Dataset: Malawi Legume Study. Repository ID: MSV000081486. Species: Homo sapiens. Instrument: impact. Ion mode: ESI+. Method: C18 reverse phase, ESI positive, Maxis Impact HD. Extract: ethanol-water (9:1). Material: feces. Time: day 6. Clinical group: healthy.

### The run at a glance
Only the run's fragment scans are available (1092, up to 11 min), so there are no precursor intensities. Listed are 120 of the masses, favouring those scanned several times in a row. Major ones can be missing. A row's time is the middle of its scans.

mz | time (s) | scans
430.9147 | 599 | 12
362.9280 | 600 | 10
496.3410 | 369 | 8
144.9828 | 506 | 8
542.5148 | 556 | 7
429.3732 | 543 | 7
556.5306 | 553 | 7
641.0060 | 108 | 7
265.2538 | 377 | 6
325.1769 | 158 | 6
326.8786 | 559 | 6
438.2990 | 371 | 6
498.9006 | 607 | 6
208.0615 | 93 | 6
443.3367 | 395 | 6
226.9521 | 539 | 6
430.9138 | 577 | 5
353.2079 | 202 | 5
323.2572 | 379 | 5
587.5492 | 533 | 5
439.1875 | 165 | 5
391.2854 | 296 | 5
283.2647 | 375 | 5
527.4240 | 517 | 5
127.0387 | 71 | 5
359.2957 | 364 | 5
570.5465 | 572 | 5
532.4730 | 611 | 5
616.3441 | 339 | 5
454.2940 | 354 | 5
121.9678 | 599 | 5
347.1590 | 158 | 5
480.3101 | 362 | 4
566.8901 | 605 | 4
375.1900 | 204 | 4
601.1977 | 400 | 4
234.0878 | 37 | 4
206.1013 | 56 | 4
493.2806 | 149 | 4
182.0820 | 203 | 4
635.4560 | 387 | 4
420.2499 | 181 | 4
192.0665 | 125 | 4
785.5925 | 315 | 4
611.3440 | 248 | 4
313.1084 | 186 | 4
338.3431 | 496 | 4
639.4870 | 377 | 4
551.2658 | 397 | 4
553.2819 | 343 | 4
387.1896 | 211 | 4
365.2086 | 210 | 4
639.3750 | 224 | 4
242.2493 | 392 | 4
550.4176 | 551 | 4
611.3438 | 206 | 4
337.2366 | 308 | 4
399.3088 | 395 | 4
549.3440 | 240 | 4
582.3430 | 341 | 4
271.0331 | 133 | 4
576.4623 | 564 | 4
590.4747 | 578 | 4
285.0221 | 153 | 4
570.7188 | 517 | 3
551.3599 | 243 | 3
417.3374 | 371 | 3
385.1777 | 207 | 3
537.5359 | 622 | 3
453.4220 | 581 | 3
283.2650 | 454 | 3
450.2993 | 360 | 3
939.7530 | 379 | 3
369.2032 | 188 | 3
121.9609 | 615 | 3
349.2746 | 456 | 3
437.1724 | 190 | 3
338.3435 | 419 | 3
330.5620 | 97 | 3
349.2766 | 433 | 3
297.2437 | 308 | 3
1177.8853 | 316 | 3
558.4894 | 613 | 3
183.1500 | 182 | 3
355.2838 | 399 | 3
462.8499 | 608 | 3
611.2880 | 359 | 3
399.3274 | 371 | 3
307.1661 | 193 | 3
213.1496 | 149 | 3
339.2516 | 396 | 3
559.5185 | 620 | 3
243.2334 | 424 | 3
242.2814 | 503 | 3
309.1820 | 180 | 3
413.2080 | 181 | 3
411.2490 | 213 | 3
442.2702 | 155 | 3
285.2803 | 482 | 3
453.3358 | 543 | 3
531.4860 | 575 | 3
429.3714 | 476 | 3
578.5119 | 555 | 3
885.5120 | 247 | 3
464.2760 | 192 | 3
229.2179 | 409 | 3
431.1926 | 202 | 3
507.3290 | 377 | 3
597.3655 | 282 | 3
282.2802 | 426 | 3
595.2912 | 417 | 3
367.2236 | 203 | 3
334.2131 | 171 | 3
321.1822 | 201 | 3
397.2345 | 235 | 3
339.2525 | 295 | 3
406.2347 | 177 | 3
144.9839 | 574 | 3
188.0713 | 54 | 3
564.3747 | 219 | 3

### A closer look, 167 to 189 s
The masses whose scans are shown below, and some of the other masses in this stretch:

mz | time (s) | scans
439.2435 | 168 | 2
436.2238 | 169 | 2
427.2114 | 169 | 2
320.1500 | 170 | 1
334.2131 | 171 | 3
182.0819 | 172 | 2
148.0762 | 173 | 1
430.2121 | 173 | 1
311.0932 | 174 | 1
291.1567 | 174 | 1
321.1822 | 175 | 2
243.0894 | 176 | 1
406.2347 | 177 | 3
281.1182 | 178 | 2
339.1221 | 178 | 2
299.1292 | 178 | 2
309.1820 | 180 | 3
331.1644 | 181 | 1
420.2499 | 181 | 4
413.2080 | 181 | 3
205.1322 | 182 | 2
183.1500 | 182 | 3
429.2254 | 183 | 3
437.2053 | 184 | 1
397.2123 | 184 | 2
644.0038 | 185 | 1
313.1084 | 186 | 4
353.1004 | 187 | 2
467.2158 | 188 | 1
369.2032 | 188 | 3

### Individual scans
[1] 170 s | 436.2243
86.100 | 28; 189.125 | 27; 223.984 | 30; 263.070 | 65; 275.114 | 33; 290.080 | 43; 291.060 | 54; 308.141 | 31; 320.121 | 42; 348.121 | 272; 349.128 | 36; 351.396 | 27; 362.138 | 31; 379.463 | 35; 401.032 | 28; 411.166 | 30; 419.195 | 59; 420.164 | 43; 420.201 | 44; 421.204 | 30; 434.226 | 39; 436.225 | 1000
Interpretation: Tentative composition C25H30N3O4+. This scan alone may not settle the call. Confidence 0.80.

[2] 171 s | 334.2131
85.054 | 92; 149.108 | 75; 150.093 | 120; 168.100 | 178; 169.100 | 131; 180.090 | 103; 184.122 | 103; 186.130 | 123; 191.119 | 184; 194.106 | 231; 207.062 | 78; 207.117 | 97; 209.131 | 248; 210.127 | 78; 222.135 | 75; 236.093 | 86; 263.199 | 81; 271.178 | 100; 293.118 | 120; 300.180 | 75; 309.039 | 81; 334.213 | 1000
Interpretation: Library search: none. Formula candidates: C18H28N3O3+ 0.34. Small ions: 150.093 C9H12NO+.

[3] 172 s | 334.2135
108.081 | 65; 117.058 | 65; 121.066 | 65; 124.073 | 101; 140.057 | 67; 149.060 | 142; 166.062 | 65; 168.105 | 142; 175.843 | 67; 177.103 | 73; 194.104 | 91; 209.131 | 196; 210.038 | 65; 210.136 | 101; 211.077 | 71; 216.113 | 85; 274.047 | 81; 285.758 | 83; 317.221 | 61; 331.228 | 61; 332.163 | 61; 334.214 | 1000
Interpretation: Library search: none. No confident formula. Small ions: 121.066 C8H9O+, 108.081 C7H10N+.

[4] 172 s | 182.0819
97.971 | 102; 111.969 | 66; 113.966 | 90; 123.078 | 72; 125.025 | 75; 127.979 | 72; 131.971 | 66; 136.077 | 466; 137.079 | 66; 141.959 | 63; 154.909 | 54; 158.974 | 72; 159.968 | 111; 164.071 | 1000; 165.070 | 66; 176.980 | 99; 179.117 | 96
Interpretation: Likely formula C9H11NO3 ([M+H]+, ion C9H12NO3+). This scan alone may not settle the call. Confidence 0.83.

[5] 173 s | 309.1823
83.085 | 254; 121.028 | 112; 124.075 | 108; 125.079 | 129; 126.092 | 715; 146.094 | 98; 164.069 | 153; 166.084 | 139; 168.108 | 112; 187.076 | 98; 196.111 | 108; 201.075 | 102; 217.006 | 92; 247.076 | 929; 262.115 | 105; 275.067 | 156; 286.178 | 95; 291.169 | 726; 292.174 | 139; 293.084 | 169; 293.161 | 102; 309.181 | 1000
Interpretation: Tentative composition C16H25N2O4+. This scan alone may not settle the call.

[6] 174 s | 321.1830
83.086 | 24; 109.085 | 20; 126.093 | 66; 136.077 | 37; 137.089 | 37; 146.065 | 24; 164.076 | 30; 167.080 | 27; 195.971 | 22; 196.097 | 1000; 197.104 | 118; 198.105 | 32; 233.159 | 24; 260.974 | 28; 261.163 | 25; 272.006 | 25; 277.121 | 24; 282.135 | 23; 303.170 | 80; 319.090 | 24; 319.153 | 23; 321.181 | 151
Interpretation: Tentative composition C17H25N2O4+. Confidence 0.81.

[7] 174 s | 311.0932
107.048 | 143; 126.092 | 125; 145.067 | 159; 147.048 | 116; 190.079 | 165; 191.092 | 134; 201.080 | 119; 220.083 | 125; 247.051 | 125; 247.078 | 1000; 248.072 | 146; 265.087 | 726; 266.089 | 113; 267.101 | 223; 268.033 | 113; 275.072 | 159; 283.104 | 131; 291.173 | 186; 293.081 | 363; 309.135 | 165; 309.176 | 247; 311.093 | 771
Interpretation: Tentative composition C18H15O5+. Much of the strong signal is not assigned to this ion.

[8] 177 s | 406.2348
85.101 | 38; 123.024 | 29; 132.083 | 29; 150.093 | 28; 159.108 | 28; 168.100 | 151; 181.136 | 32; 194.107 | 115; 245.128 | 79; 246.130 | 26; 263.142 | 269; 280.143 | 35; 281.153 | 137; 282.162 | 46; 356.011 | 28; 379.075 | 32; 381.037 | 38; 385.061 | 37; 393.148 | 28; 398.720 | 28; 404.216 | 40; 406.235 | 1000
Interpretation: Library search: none. No confident formula. Small ions: 85.101 C6H13+.

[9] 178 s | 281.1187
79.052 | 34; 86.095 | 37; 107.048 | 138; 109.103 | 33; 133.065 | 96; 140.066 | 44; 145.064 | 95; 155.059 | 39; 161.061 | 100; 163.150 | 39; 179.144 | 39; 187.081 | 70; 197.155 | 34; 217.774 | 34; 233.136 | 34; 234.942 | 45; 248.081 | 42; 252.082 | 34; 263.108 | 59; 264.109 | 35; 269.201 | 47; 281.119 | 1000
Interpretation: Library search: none. No confident formula. Losses from the precursor: H2O to 263.108. Small ions: 86.095 C5H12N+.

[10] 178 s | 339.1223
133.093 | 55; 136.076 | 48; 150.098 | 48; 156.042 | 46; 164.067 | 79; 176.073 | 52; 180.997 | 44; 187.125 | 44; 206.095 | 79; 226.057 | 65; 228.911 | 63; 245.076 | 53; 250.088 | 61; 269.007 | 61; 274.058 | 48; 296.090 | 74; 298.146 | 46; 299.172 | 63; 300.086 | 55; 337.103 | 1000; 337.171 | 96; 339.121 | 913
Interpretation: Tentative composition C18H20NaO5+. This ion alone may not settle the call.

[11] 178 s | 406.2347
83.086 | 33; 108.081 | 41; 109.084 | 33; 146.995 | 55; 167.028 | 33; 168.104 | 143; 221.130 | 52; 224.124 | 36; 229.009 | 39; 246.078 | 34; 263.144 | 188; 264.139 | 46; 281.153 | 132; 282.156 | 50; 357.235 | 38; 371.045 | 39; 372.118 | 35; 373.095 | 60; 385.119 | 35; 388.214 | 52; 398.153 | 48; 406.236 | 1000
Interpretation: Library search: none. No confident formula. Small ions: 108.081 C7H10N+, 83.086 C6H11+.

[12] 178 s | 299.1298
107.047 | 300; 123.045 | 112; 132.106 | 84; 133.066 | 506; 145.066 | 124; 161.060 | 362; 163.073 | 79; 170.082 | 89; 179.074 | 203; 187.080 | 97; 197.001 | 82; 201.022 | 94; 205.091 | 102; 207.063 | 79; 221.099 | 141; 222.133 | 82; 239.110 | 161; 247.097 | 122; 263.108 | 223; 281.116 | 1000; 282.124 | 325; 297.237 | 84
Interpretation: Tentatively Enterolactone, O=C1OCC(Cc2cccc(O)c2)C1Cc1cccc(O)c1 or a related isomer (C18H18O4, [M+H]+). Confidence 0.56.
Ranked candidates for C18H18O4 [M+H]+: 35% Enterolactone, O=C1OCC(Cc2cccc(O)c2)C1Cc1cccc(O)c1; 65% not listed

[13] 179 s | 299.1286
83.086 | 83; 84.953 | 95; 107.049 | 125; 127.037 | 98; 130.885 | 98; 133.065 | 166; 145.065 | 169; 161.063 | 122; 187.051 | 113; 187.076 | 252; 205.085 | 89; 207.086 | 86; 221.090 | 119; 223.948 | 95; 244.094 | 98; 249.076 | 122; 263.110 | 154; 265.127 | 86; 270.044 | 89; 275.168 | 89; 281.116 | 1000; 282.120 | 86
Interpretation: Ion formula C18H19O4+; adduct and structure open. Confidence 1.00.
Ranked candidates for C18H18O4 [M+H]+: 26% Enterolactone, O=C1OCC(Cc2cccc(O)c2)C1Cc1cccc(O)c1; 3% 5',5''-Didemethoxypinoresinol, Oc1ccc(C2OCC3C(c4ccc(O)cc4)OCC23)cc1; 3% 3,3-bis[(3-hydroxyphenyl)methyl]oxolan-2-one, O=C1OCCC1(Cc1cccc(O)c1)Cc1cccc(O)c1; 68% not listed

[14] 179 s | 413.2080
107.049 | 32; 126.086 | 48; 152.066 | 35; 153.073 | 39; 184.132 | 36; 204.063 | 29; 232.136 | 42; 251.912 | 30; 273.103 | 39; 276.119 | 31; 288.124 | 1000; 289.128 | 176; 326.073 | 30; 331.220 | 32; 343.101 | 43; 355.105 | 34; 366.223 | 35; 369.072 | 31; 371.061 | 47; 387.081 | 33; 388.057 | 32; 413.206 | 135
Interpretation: Tentative composition C23H29N2O5+. Confidence 0.57.

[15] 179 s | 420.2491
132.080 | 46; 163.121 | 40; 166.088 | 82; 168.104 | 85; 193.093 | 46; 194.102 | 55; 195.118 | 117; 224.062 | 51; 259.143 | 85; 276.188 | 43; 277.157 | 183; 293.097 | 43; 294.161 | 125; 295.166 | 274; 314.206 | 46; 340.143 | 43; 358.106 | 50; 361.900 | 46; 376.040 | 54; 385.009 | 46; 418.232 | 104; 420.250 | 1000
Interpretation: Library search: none. Formula candidates: C18H40NNaO6P+ 0.29; C22H34N3O5+ 0.08. Small ions: 166.088 C9H12NO2+.

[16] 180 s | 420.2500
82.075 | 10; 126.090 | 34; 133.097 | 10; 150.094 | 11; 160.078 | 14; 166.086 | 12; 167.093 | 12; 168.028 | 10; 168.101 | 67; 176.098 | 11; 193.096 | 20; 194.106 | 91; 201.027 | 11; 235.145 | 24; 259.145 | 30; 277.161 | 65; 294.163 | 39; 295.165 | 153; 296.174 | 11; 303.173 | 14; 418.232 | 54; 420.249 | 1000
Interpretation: Tentative composition C22H34N3O5+. Confidence 0.59.
Ranked candidates for C22H33N3O5 [M+H]+: 38% CN(Cc1ccccc1)C(=O)CC1OC(CNC(=O)NC2CCCCC2)C(O)C1O; 62% not listed

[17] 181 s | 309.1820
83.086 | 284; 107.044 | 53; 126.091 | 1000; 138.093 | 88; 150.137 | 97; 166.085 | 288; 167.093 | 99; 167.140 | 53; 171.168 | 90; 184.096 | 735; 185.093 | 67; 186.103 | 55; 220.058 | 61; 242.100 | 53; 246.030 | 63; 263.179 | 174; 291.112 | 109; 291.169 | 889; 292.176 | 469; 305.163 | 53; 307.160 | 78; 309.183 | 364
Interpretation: Likely formula C16H24N2O4 ([M+H]+, ion C16H25N2O4+). Confidence 0.83.

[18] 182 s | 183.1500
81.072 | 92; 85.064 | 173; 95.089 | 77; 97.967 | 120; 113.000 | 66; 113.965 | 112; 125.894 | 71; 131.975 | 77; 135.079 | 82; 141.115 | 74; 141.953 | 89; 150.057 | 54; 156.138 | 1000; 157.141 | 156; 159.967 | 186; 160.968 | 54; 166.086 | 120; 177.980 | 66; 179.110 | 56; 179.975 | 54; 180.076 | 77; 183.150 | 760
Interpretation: Likely formula C10H18N2O ([M+H]+, ion C10H19N2O+). This scan alone may not settle the call. Confidence 0.86.

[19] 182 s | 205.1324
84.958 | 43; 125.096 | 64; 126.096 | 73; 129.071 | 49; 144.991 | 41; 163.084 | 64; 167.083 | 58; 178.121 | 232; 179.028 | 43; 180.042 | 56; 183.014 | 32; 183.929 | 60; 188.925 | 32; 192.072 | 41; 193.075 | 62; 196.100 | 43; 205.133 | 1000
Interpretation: Elutes with scan 18, and together they fit one molecule, C10H18N2O, as [M+H]+ there and [M+Na]+ here. That would make the ion C10H18N2NaO+.

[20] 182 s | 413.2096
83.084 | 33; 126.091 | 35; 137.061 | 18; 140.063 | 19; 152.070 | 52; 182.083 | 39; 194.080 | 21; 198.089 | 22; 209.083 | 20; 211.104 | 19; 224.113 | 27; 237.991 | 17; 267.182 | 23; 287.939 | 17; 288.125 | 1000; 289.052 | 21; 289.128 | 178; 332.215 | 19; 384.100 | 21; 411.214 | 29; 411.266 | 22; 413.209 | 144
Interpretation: Likely formula C23H28N2O5 ([M+H]+, ion C23H29N2O5+). This scan alone may not settle the call. Confidence 0.76.

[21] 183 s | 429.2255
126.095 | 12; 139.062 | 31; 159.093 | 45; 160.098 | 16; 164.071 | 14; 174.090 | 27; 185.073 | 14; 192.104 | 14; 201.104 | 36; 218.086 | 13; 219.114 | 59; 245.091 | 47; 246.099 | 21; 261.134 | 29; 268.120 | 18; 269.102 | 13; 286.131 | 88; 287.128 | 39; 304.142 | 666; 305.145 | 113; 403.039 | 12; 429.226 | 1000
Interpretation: Tentative composition C21H29N6O4+. Confidence 0.81.

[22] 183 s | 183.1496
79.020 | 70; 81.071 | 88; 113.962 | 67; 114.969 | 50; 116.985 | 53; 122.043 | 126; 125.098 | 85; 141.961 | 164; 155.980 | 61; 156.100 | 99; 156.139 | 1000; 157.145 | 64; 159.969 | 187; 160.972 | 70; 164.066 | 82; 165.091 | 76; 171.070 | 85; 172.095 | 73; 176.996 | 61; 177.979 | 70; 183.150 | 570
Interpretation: Likely formula C10H18N2O ([M+H]+, ion C10H19N2O+). This scan alone may not settle the call. Confidence 0.86.

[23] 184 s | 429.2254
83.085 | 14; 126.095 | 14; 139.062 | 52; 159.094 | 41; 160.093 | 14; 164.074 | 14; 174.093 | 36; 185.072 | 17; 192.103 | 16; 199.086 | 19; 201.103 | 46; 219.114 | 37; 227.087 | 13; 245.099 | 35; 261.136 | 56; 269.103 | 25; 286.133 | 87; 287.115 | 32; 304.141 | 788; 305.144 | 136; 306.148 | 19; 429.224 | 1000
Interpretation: Tentative composition C21H29N6O4+. Confidence 0.81.

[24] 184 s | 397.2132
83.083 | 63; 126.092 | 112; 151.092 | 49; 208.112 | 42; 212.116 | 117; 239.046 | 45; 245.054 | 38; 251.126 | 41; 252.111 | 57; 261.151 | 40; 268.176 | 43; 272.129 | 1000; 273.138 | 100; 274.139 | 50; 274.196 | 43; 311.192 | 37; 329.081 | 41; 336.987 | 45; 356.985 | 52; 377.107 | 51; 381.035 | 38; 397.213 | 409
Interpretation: Likely formula C23H28N2O4 ([M+H]+, ion C23H29N2O4+). Confidence 0.73.

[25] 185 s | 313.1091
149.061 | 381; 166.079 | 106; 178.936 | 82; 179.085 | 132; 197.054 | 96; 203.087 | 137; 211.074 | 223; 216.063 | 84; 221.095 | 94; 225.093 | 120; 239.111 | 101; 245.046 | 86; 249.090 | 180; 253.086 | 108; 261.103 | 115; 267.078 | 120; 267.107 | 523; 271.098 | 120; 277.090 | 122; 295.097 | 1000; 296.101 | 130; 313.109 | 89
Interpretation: Likely formula C18H16O5 ([M+H]+, ion C18H17O5+). Confidence 0.70.

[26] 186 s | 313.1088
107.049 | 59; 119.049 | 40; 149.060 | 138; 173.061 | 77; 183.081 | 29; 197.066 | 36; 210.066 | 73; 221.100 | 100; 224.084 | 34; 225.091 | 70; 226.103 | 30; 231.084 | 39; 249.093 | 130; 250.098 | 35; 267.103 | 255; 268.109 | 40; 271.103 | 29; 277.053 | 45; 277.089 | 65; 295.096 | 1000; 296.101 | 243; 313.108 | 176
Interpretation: Likely formula C18H16O5 ([M+H]+, ion C18H17O5+). Confidence 0.84.

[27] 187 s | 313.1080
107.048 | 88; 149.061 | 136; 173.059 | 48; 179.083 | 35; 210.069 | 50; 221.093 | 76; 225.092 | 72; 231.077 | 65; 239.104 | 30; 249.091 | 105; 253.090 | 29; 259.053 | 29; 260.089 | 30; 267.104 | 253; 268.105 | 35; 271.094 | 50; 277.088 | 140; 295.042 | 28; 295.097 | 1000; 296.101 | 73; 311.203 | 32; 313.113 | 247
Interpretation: Likely formula C18H16O5 ([M+H]+, ion C18H17O5+). Confidence 0.85.

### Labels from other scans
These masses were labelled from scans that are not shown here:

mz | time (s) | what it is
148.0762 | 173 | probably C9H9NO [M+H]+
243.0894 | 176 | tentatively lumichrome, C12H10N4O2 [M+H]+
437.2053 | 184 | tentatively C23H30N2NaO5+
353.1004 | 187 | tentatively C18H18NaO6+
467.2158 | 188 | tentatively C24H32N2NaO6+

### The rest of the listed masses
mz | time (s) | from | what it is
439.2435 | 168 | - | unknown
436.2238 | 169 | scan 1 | tentatively C25H30N3O4+
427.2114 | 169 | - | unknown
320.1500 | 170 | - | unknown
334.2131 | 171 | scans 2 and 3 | unknown
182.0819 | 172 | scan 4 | probably C9H11NO3 [M+H]+
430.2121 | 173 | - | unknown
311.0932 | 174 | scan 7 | tentatively C18H15O5+ (the spectrum may be mixed)
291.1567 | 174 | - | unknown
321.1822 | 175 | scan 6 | tentatively C17H25N2O4+
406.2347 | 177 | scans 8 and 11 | unknown
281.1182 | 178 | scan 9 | unknown
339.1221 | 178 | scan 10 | tentatively C18H20NaO5+
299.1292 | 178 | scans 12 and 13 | tentatively Enterolactone or an isomer, C18H18O4 [M+H]+
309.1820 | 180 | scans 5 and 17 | probably C16H24N2O4 [M+H]+
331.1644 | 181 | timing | probably [M+Na]+ of the molecule that gives 309.1820 (C16H24N2O4)
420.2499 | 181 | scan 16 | tentatively C22H34N3O5+
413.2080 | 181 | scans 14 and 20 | probably C23H28N2O5 [M+H]+
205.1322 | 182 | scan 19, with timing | probably [M+Na]+ of the molecule that gives 183.1500 (C10H18N2O)
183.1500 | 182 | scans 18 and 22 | probably C10H18N2O [M+H]+
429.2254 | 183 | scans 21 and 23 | tentatively C21H29N6O4+
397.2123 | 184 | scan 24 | probably C23H28N2O4 [M+H]+
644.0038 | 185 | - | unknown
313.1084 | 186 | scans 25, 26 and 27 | probably C18H16O5 [M+H]+
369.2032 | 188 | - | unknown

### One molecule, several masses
- At 180 s, 2 masses probably come from one molecule, C16H24N2O4: 309.1820 [M+H]+ and 331.1644 [M+Na]+.
- At 182 s, 2 masses probably come from one molecule, C10H18N2O: 183.1500 [M+H]+ and 205.1322 [M+Na]+.